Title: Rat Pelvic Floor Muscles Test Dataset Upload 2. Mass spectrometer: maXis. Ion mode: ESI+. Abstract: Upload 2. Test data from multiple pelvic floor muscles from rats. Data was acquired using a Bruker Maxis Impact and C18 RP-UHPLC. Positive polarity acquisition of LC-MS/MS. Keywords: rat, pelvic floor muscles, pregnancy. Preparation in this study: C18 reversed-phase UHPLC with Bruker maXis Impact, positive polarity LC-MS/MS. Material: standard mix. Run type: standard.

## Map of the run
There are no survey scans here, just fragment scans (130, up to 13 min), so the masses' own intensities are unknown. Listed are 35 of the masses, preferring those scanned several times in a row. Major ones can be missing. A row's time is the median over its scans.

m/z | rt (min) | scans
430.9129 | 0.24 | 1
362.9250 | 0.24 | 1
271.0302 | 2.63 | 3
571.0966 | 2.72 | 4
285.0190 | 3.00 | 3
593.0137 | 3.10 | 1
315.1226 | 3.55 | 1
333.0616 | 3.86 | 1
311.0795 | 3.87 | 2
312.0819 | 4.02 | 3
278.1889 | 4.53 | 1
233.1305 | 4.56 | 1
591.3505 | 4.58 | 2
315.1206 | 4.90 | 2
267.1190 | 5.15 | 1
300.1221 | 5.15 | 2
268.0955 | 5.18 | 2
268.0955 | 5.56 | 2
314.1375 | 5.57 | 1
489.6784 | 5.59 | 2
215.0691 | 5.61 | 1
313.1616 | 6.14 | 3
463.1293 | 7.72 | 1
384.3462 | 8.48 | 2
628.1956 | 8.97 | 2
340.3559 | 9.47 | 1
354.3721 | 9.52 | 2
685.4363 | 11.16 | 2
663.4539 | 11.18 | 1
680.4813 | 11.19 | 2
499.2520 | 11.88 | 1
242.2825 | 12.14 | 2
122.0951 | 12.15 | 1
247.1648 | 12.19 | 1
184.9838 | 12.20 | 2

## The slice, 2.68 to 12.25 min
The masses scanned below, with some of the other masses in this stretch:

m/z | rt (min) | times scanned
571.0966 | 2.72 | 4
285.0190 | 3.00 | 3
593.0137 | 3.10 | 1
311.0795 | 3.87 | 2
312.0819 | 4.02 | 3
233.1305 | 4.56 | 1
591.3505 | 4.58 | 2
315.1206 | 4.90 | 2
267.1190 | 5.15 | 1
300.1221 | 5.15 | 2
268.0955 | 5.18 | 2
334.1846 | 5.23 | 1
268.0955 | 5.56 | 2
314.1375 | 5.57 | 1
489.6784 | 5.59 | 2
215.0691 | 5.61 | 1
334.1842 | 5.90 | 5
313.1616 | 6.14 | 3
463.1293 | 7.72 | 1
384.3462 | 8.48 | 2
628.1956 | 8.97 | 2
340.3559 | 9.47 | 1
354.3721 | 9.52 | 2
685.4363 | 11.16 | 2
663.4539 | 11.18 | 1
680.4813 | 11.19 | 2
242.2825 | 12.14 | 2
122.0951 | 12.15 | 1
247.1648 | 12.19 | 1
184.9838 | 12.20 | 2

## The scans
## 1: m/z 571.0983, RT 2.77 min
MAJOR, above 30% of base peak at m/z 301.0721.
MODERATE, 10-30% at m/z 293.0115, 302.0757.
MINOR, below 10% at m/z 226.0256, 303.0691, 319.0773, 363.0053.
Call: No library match. Candidate ion formulas, none certain: C22H23N2O16+, score 0.14.

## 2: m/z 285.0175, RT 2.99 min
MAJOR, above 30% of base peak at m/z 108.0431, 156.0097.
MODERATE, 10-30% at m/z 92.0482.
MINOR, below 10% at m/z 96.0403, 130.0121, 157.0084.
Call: Likely Sulfachloropyridazine, Nc1ccc(S(=O)(=O)Nc2ccc(Cl)nn2)cc1 (C10H9ClN4O2S, [M+H]+).
Structure candidates for C10H9ClN4O2S [M+H]+, most likely first: Sulfachloropyridazine, Nc1ccc(S(=O)(=O)Nc2ccc(Cl)nn2)cc1: 83%; Sulfaclozine, Nc1ccc(S(=O)(=O)Nc2cncc(Cl)n2)cc1: 5%; other: 12%
Peaks: 92.0482: C6H6N+ (*c1ccc(N)cc1); 108.0431: C6H6NO+; 156.0097: C6H6NO2S+ (*S(=O)(=O)c1ccc(N)cc1)

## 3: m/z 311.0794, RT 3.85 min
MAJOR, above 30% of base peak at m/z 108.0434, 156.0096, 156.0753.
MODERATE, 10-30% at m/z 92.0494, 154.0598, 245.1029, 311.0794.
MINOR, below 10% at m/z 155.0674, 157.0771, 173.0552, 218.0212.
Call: Likely Sulfadimethoxine, COc1cc(NS(=O)(=O)c2ccc(N)cc2)nc(OC)n1 (C12H14N4O4S, [M+H]+).
Structure candidates for C12H14N4O4S [M+H]+, most likely first: Sulfadimethoxine, COc1cc(NS(=O)(=O)c2ccc(N)cc2)nc(OC)n1: 79%; sulphamoprine, COc1cc(OC)nc(NS(=O)(=O)c2ccc(N)cc2)n1: 9%; Sulfadoxine, COc1ncnc(NS(=O)(=O)c2ccc(N)cc2)c1OC: 5%; other: 7%
Peaks: 92.0494: C6H6N+ (*c1ccc(N)cc1); 108.0434: C6H6NO+; 154.0598: C6H8N3O2+ (*Nc1cc(OC)nc(OC)n1); 156.0096: C6H6NO2S+ (*S(=O)(=O)c1ccc(N)cc1); 156.0753: C6H10N3O2+ (*Nc1cc(OC)nc(OC)n1); 218.0212: C6H8N3O4S+ (*S(=O)(=O)Nc1cc(OC)nc(OC)n1); 311.0794: C12H15N4O4S+ (precursor)

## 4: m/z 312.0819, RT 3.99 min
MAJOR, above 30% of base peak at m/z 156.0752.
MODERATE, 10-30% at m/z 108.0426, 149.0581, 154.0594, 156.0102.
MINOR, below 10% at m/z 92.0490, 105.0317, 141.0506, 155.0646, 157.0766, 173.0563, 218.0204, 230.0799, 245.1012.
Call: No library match. Formula: undetermined. By mass alone: 154.0594 C6H8N3O2+, 92.0490 C6H6N+.

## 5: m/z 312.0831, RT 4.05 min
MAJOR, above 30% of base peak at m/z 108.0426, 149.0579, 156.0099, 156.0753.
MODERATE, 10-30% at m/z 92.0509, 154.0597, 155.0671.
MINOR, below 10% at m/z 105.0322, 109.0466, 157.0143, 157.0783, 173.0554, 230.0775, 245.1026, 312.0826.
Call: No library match. Candidate ion formulas, none certain: C9H18N3O7S+, score 0.08.

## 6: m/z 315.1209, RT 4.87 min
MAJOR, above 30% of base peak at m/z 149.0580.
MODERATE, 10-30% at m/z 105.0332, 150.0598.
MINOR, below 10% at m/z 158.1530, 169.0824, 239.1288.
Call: [M+H]+ of C18H18O5; probably Diethylene glycol dibenzoate, O=C(OCCOCCOC(=O)c1ccccc1)c1ccccc1 or a near isomer.
Structure candidates for C18H18O5 [M+H]+, most likely first: Diethylene glycol dibenzoate, O=C(OCCOCCOC(=O)c1ccccc1)c1ccccc1: 42%; other: 58%
Peaks: 105.0332: C7H5O+; 149.0580: C9H9O2+

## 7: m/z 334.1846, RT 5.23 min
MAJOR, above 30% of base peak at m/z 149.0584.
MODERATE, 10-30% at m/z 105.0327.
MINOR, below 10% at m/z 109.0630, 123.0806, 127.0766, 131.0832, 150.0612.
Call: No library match. Candidate ion formulas, none certain: C15H28NO7+, score 0.11.

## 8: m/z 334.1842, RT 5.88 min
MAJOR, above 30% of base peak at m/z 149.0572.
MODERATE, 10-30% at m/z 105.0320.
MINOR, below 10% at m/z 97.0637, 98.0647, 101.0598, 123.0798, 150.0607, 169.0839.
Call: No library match. Formula: undetermined. By mass alone: 123.0798 C8H11O+.

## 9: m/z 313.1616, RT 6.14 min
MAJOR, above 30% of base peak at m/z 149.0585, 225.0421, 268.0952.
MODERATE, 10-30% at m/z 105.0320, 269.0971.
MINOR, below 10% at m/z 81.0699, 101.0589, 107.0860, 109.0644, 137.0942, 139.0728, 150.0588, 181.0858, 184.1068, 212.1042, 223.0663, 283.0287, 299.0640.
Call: Likely siloxane background ion. This scan alone may not settle the call.

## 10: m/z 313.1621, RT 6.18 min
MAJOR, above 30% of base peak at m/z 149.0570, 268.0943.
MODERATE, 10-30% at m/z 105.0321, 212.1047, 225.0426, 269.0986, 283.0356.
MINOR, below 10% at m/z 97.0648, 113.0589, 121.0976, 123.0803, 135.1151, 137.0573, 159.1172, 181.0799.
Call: Best ion formula, uncertain: C16H25O6+. This spectrum alone may not be enough to confirm it.

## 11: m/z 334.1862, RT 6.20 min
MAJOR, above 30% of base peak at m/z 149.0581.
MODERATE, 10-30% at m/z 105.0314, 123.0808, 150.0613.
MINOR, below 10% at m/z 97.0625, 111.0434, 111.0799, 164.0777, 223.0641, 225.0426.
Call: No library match. Formula: undetermined. By mass alone: 111.0799 C7H11O+, 111.0434 C6H7O2+.

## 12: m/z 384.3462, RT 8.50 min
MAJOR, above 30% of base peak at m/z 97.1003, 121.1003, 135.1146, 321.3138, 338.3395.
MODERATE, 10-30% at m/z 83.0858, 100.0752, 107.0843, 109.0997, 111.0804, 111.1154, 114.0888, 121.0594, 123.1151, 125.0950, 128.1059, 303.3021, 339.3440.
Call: The ion is C23H46NO3+. This scan alone may not settle the call.
Peaks: 97.1003: C7H13+; 100.0752: C5H10NO+; 107.0843: C8H11+; 109.0997: C8H13+; 111.1154: C8H15+; 121.1003: C9H13+; 123.1151: C9H15+; 125.0950: C8H13O+; 128.1059: C7H14NO+; 135.1146: C10H15+; 303.3021: C22H39+; 338.3395: C22H44NO+

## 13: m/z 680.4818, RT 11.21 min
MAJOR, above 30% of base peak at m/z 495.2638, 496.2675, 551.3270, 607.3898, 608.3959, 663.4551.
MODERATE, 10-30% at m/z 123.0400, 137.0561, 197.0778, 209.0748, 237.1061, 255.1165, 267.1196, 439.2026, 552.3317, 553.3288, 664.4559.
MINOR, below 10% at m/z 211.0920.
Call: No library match. Formula: undetermined. Mass differences fit NH3 to 663.4551.

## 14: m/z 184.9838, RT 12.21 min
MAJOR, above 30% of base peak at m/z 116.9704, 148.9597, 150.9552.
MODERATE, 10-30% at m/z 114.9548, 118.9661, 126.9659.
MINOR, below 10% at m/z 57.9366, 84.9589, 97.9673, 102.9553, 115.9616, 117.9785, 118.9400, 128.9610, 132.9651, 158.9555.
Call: Likely inorganic or metal-containing ion.

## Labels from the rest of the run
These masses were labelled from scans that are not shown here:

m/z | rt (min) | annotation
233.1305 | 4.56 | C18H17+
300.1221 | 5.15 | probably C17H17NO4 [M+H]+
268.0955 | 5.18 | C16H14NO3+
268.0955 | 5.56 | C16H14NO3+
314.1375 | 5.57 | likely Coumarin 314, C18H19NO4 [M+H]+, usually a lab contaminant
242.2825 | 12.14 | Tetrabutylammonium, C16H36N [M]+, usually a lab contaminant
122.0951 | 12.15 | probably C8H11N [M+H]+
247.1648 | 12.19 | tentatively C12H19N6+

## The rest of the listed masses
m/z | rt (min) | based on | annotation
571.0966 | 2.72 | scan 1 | not assigned
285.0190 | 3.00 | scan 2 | likely Sulfachloropyridazine, C10H9ClN4O2S [M+H]+, often an added standard
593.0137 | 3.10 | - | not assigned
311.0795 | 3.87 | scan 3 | likely Sulfadimethoxine, C12H14N4O4S [M+H]+, often an added standard
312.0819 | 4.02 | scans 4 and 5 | not assigned
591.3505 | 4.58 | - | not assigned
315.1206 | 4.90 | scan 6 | likely Diethylene glycol dibenzoate or an isomer, C18H18O5 [M+H]+, usually a lab contaminant
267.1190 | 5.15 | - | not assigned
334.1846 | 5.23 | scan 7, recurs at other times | not assigned (perhaps background, or a peak's tail)
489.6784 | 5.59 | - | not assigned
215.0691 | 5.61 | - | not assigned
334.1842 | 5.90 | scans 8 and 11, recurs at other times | not assigned (perhaps background, or a peak's tail)
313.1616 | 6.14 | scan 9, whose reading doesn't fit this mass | not assigned
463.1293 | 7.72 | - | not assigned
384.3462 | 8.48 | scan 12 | probably C23H46NO3+
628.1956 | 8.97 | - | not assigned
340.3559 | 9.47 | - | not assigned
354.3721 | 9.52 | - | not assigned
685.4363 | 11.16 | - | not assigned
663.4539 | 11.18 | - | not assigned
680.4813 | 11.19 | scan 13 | not assigned
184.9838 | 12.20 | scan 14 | probably an inorganic or metal-containing ion